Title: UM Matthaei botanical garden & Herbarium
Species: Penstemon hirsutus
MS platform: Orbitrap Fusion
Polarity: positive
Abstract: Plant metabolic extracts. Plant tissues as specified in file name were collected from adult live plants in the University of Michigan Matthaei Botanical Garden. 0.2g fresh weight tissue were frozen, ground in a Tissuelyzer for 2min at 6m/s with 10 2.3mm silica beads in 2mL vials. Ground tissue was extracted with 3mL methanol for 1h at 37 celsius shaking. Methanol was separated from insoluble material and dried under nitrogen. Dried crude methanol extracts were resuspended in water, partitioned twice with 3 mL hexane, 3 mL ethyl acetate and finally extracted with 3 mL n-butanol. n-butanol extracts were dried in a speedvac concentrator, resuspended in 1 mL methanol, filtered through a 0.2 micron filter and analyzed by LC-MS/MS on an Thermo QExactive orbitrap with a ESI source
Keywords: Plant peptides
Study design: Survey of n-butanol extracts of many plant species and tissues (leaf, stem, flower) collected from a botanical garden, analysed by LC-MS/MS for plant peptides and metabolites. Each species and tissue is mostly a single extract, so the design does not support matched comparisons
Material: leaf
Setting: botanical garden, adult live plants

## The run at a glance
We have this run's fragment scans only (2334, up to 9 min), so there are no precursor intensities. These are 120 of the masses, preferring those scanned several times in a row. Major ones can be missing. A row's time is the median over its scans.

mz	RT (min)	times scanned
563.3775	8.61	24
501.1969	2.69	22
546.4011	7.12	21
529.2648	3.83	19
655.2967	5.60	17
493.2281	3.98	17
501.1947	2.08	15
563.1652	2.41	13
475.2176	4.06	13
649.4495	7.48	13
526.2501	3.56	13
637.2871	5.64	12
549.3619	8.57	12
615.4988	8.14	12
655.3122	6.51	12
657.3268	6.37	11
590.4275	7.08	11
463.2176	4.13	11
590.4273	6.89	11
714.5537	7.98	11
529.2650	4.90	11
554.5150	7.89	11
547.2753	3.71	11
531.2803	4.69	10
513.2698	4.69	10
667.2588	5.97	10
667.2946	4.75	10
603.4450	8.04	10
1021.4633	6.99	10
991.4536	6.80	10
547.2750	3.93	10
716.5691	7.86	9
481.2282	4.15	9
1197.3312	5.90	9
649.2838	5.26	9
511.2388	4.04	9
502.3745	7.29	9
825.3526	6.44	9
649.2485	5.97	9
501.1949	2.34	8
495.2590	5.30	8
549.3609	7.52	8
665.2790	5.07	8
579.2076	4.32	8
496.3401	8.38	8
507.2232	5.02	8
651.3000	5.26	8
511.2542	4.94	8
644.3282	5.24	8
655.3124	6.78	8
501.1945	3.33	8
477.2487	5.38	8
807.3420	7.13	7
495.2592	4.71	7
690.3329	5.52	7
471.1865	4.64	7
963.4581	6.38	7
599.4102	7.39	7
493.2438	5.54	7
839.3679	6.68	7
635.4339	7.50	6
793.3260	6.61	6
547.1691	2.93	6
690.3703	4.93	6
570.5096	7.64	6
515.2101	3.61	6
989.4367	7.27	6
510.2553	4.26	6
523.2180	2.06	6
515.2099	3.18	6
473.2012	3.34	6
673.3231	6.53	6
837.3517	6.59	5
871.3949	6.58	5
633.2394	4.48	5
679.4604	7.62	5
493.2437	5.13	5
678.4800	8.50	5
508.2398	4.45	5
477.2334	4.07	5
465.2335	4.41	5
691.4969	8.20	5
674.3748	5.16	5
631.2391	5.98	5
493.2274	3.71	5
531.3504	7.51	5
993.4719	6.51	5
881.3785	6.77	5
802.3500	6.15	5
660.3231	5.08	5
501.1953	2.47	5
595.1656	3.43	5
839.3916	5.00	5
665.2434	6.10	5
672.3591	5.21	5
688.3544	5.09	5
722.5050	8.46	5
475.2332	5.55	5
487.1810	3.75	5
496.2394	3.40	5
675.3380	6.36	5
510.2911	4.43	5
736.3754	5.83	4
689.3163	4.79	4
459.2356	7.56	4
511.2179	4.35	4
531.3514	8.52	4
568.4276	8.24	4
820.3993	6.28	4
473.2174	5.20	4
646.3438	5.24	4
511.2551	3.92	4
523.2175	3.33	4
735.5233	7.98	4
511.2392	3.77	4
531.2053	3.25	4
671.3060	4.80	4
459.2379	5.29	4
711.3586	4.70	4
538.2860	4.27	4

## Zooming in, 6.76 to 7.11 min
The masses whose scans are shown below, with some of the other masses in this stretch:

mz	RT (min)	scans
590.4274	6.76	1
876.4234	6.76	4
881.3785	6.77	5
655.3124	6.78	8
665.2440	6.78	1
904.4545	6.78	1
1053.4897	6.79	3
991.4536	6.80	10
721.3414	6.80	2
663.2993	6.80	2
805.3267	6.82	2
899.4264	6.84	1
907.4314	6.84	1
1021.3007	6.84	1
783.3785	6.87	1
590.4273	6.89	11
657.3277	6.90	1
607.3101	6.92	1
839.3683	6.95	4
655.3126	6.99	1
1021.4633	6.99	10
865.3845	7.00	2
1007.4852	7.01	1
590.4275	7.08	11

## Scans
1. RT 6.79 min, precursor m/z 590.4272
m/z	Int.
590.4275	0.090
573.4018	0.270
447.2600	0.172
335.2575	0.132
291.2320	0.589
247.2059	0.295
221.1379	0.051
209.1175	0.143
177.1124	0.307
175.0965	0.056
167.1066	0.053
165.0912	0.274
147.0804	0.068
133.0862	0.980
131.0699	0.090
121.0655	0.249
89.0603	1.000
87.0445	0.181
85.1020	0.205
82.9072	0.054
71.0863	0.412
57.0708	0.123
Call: [M+NH4]+ of C31H56O9; a weak lead is CCCCCCCCCc1ccc(OCCOCCOCCOCCOCCOCCOCCOCCO)cc1 or something close to it. Likely class: Phenol ethers.
Chance of each structure for C31H56O9 [M+NH4]+: CCCCCCCCCc1ccc(OCCOCCOCCOCCOCCOCCOCCOCCO)cc1: 0.30; CCCCCCC(C)(C)c1ccc(OCCOCCOCCOCCOCCOCCOCCOCCO)cc1: 0.20; not listed: 0.50

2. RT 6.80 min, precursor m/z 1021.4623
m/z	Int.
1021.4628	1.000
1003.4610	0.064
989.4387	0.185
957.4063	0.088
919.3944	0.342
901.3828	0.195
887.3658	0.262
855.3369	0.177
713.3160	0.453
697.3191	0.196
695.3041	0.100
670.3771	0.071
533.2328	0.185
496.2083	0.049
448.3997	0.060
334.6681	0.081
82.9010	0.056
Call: C49H74NaO21+; most likely C49H74O21 as [M+Na]+. No structure assigned. Another ion of the same compound would help confirm this.

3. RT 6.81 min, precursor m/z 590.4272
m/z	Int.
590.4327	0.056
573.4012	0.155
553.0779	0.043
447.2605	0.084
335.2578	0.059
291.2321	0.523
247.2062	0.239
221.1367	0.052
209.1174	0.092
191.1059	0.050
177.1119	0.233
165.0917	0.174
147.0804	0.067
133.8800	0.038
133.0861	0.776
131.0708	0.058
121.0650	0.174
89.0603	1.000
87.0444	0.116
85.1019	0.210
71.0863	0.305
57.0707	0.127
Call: Peaks explained: 291.2321 C19H31O2+, 71.0863 C5H11+. [M+NH4]+ of C31H56O9; a weak lead is CCCCCCCCCc1ccc(OCCOCCOCCOCCOCCOCCOCCOCCO)cc1 or something close to it. Likely class: Phenol ethers.
Chance of each structure for C31H56O9 [M+NH4]+: CCCCCCCCCc1ccc(OCCOCCOCCOCCOCCOCCOCCOCCO)cc1: 0.30; CCCCCCC(C)(C)c1ccc(OCCOCCOCCOCCOCCOCCOCCOCCO)cc1: 0.20; not listed: 0.50

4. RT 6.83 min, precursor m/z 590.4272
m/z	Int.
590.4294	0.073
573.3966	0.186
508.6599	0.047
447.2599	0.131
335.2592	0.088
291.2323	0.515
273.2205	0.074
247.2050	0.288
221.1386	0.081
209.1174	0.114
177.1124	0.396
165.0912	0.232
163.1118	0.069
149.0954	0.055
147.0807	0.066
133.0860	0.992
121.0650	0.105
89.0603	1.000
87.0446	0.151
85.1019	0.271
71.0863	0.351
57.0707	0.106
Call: [M+NH4]+ of C31H56O9; a weak lead is CCCCCCCCCc1ccc(OCCOCCOCCOCCOCCOCCOCCOCCO)cc1 or something close to it. Likely class: Phenol ethers.
Chance of each structure for C31H56O9 [M+NH4]+: CCCCCCCCCc1ccc(OCCOCCOCCOCCOCCOCCOCCOCCO)cc1: 0.30; CCCCCCC(C)(C)c1ccc(OCCOCCOCCOCCOCCOCCOCCOCCO)cc1: 0.20; not listed: 0.50

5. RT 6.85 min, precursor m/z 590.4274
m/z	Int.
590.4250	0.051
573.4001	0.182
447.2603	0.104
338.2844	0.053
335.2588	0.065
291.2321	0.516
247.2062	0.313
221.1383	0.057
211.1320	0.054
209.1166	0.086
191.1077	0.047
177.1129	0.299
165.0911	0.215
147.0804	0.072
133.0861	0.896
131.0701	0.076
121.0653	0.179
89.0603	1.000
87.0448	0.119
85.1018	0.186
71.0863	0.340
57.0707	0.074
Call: [M+NH4]+ of C31H56O9; a weak lead is CCCCCCCCCc1ccc(OCCOCCOCCOCCOCCOCCOCCOCCO)cc1 or something close to it. Likely class: Phenol ethers.
Chance of each structure for C31H56O9 [M+NH4]+: CCCCCCCCCc1ccc(OCCOCCOCCOCCOCCOCCOCCOCCO)cc1: 0.30; CCCCCCC(C)(C)c1ccc(OCCOCCOCCOCCOCCOCCOCCOCCO)cc1: 0.20; not listed: 0.50

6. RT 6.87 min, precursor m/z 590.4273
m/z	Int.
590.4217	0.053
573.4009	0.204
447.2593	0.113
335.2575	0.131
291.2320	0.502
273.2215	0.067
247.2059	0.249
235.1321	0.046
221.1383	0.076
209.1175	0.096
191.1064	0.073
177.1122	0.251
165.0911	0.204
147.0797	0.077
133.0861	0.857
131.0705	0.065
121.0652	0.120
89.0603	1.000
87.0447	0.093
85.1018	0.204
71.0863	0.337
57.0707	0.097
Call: Fragment formulas: 291.2320 C19H31O2+, 247.2059 C17H27O+, 71.0863 C5H11+. [M+NH4]+ of C31H56O9; a weak lead is CCCCCCCCCc1ccc(OCCOCCOCCOCCOCCOCCOCCOCCO)cc1 or something close to it. Likely class: Phenol ethers.
Chance of each structure for C31H56O9 [M+NH4]+: CCCCCCCCCc1ccc(OCCOCCOCCOCCOCCOCCOCCOCCO)cc1: 0.30; CCCCCCC(C)(C)c1ccc(OCCOCCOCCOCCOCCOCCOCCOCCO)cc1: 0.20; not listed: 0.50

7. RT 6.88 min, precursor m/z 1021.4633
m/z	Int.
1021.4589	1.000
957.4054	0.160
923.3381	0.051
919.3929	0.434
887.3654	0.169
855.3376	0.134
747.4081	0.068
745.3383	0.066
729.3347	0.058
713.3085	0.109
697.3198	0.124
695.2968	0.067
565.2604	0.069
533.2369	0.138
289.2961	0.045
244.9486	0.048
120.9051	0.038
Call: Tentative composition C49H74NaO21+. Another ion of the same compound would help confirm this.

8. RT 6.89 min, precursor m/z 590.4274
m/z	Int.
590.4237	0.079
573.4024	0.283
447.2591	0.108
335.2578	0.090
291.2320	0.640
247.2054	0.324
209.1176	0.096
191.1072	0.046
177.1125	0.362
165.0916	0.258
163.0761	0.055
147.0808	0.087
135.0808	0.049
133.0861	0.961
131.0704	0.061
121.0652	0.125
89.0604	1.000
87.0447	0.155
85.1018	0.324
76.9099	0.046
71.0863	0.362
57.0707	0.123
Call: [M+NH4]+ of C31H56O9; a weak lead is CCCCCCCCCc1ccc(OCCOCCOCCOCCOCCOCCOCCOCCO)cc1 or something close to it. Likely class: Phenol ethers.
Chance of each structure for C31H56O9 [M+NH4]+: CCCCCCCCCc1ccc(OCCOCCOCCOCCOCCOCCOCCOCCO)cc1: 0.30; CCCCCCC(C)(C)c1ccc(OCCOCCOCCOCCOCCOCCOCCOCCO)cc1: 0.20; not listed: 0.50

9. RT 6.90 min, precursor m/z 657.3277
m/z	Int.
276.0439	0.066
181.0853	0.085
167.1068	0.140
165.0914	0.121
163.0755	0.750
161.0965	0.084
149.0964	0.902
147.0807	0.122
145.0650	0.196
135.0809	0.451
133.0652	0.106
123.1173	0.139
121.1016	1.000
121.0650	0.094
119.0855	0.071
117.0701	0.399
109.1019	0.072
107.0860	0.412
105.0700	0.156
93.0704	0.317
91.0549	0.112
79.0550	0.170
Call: Fragments: 117.0701 C9H9+, 107.0860 C8H11+, 93.0704 C7H9+. Tentative composition C36H49O11+.

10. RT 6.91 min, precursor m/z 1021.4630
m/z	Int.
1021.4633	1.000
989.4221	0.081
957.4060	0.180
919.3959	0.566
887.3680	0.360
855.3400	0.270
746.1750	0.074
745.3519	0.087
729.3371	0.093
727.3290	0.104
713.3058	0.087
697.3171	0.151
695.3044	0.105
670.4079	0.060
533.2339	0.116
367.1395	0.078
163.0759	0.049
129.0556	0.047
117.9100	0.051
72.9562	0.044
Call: Tentative composition C49H74NaO21+. Another ion of the same compound would help confirm this.

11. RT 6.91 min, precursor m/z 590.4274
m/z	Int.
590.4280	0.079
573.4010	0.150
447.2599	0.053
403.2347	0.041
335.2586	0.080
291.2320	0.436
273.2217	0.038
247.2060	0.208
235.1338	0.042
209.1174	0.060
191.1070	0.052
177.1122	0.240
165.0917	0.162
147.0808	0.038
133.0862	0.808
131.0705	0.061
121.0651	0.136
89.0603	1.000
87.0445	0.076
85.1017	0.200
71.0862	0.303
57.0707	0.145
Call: [M+NH4]+ of C31H56O9; a weak lead is CCCCCCCCCc1ccc(OCCOCCOCCOCCOCCOCCOCCOCCO)cc1 or something close to it. Likely class: Phenol ethers.
Chance of each structure for C31H56O9 [M+NH4]+: CCCCCCCCCc1ccc(OCCOCCOCCOCCOCCOCCOCCOCCO)cc1: 0.30; CCCCCCC(C)(C)c1ccc(OCCOCCOCCOCCOCCOCCOCCOCCO)cc1: 0.20; not listed: 0.50

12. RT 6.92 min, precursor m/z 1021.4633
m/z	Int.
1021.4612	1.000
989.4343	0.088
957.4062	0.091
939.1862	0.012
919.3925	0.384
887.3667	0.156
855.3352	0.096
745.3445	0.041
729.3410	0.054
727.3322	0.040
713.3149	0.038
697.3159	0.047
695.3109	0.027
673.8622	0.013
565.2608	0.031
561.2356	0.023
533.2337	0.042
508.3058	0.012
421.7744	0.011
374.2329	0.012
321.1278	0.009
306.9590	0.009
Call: Tentative composition C49H74NaO21+. Another ion of the same compound would help confirm this.

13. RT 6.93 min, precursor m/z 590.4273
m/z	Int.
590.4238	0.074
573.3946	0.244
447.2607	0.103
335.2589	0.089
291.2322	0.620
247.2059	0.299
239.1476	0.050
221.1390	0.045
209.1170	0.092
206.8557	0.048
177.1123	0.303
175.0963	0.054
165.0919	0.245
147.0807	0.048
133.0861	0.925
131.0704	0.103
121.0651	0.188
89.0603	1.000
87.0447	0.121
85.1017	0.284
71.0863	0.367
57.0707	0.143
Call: Fragment formulas: 291.2322 C19H31O2+, 71.0863 C5H11+. [M+NH4]+ of C31H56O9; a weak lead is CCCCCCCCCc1ccc(OCCOCCOCCOCCOCCOCCOCCOCCO)cc1 or something close to it. Likely class: Phenol ethers.
Chance of each structure for C31H56O9 [M+NH4]+: CCCCCCCCCc1ccc(OCCOCCOCCOCCOCCOCCOCCOCCO)cc1: 0.42; CCCCCCC(C)(C)c1ccc(OCCOCCOCCOCCOCCOCCOCCOCCO)cc1: 0.07; CCC(C)CCC(CC)c1ccc(OCCOCCOCCOCCOCCOCCOCCOCCO)cc1: 0.03; not listed: 0.48

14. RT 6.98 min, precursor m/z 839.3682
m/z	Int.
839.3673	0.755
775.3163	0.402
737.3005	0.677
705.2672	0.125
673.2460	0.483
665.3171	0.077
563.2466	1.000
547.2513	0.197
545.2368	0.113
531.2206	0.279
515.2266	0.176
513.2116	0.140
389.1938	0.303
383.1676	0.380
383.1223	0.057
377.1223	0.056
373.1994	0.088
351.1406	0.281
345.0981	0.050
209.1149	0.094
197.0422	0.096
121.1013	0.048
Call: Tentative composition C39H60NaO18+.

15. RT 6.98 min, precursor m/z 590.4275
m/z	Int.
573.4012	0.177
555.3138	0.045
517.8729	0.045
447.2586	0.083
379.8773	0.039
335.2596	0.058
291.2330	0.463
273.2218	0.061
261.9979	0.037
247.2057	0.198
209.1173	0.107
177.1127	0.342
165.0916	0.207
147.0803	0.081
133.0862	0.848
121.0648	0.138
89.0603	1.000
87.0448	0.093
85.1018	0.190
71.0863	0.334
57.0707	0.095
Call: [M+NH4]+ of C31H56O9; a weak lead is CCCCCCCCCc1ccc(OCCOCCOCCOCCOCCOCCOCCOCCO)cc1 or something close to it. Likely class: Phenol ethers.
Chance of each structure for C31H56O9 [M+NH4]+: CCCCCCCCCc1ccc(OCCOCCOCCOCCOCCOCCOCCOCCO)cc1: 0.42; CCCCCCC(C)(C)c1ccc(OCCOCCOCCOCCOCCOCCOCCOCCO)cc1: 0.07; CCC(C)CCC(CC)c1ccc(OCCOCCOCCOCCOCCOCCOCCOCCO)cc1: 0.03; not listed: 0.48

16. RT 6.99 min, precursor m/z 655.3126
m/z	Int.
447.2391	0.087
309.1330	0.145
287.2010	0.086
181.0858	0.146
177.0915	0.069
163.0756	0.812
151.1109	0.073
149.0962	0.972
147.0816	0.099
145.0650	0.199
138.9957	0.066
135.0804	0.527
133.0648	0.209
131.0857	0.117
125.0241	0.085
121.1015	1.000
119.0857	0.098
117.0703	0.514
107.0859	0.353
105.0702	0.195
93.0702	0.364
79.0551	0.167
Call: Formula candidates: C36H47O11+ 0.62. The first would be C36H46O11 as [M+H]+. If C36H47O11+: peaks explained: 117.0703 C9H9+, 93.0702 C7H9+.

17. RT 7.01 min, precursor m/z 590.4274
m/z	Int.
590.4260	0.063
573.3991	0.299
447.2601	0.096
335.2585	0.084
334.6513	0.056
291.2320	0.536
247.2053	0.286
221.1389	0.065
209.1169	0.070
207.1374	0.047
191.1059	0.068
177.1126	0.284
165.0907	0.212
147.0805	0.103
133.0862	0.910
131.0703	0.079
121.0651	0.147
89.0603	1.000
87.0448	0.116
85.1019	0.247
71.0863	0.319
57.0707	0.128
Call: [M+NH4]+ of C31H56O9; a weak lead is CCCCCCCCCc1ccc(OCCOCCOCCOCCOCCOCCOCCOCCO)cc1 or something close to it. Likely class: Phenol ethers.
Chance of each structure for C31H56O9 [M+NH4]+: CCCCCCCCCc1ccc(OCCOCCOCCOCCOCCOCCOCCOCCO)cc1: 0.42; CCCCCCC(C)(C)c1ccc(OCCOCCOCCOCCOCCOCCOCCOCCO)cc1: 0.07; CCC(C)CCC(CC)c1ccc(OCCOCCOCCOCCOCCOCCOCCOCCO)cc1: 0.03; not listed: 0.48

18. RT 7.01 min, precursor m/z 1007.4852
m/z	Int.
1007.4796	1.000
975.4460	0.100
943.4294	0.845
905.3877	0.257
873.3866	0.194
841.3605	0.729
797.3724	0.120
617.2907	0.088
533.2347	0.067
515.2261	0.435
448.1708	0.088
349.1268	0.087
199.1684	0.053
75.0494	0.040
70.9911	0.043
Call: Tentative composition C49H76NaO20+. Another ion of the same compound would help confirm this.

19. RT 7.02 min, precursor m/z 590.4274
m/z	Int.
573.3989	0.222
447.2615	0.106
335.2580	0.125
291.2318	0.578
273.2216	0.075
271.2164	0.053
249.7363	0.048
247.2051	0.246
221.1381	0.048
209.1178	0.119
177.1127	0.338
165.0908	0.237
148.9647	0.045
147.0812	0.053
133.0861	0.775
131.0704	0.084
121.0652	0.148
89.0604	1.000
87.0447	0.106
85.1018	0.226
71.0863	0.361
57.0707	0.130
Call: Peaks explained: 291.2318 C19H31O2+, 71.0863 C5H11+. [M+NH4]+ of C31H56O9; a weak lead is CCCCCCCCCc1ccc(OCCOCCOCCOCCOCCOCCOCCOCCO)cc1 or something close to it. Likely class: Phenol ethers.
Chance of each structure for C31H56O9 [M+NH4]+: CCCCCCCCCc1ccc(OCCOCCOCCOCCOCCOCCOCCOCCO)cc1: 0.42; CCCCCCC(C)(C)c1ccc(OCCOCCOCCOCCOCCOCCOCCOCCO)cc1: 0.07; CCC(C)CCC(CC)c1ccc(OCCOCCOCCOCCOCCOCCOCCOCCO)cc1: 0.03; not listed: 0.48

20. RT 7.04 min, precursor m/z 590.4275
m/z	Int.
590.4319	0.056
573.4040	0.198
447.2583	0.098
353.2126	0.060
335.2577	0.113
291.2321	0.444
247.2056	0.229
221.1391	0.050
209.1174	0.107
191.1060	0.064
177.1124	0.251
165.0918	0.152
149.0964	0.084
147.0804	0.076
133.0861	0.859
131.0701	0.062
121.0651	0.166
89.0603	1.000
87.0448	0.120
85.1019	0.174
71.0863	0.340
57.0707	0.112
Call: [M+NH4]+ of C31H56O9; a weak lead is CCCCCCCCCc1ccc(OCCOCCOCCOCCOCCOCCOCCOCCO)cc1 or something close to it. Likely class: Phenol ethers.
Chance of each structure for C31H56O9 [M+NH4]+: CCCCCCCCCc1ccc(OCCOCCOCCOCCOCCOCCOCCOCCO)cc1: 0.30; CCCCCCC(C)(C)c1ccc(OCCOCCOCCOCCOCCOCCOCCOCCO)cc1: 0.20; not listed: 0.50

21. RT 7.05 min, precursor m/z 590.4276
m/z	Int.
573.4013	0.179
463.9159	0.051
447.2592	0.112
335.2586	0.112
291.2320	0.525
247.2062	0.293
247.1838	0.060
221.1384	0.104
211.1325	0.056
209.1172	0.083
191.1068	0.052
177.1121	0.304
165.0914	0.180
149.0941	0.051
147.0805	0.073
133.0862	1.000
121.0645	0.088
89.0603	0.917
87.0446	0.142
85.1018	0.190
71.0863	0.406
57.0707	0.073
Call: [M+NH4]+ of C31H56O9; a weak lead is CCCCCCCCCc1ccc(OCCOCCOCCOCCOCCOCCOCCOCCO)cc1 or something close to it. Likely class: Phenol ethers.
Chance of each structure for C31H56O9 [M+NH4]+: CCCCCCCCCc1ccc(OCCOCCOCCOCCOCCOCCOCCOCCO)cc1: 0.30; CCCCCCC(C)(C)c1ccc(OCCOCCOCCOCCOCCOCCOCCOCCO)cc1: 0.20; not listed: 0.50

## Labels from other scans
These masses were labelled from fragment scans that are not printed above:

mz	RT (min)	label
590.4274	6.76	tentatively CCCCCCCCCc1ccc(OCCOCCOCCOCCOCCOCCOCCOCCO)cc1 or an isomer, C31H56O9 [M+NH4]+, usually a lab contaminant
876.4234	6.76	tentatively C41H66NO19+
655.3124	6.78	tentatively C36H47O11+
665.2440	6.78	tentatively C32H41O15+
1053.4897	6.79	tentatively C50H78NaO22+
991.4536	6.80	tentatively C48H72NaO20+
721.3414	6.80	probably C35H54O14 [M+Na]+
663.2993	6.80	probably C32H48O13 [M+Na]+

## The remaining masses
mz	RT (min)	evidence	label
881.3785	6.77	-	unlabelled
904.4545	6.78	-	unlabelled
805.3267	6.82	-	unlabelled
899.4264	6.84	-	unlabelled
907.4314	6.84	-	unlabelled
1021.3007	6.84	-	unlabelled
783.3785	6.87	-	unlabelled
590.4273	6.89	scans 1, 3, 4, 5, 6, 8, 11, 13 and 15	tentatively CCCCCCCCCc1ccc(OCCOCCOCCOCCOCCOCCOCCOCCO)cc1 or an isomer, C31H56O9 [M+NH4]+, usually a lab contaminant
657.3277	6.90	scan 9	tentatively C36H49O11+
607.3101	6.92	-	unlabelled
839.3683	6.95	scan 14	tentatively C39H60NaO18+
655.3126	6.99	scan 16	unlabelled
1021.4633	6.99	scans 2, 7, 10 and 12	probably C49H74O21 [M+Na]+
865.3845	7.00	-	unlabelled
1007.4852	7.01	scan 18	tentatively C49H76NaO20+
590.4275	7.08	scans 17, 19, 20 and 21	tentatively CCCCCCCCCc1ccc(OCCOCCOCCOCCOCCOCCOCCOCCO)cc1 or an isomer, C31H56O9 [M+NH4]+, usually a lab contaminant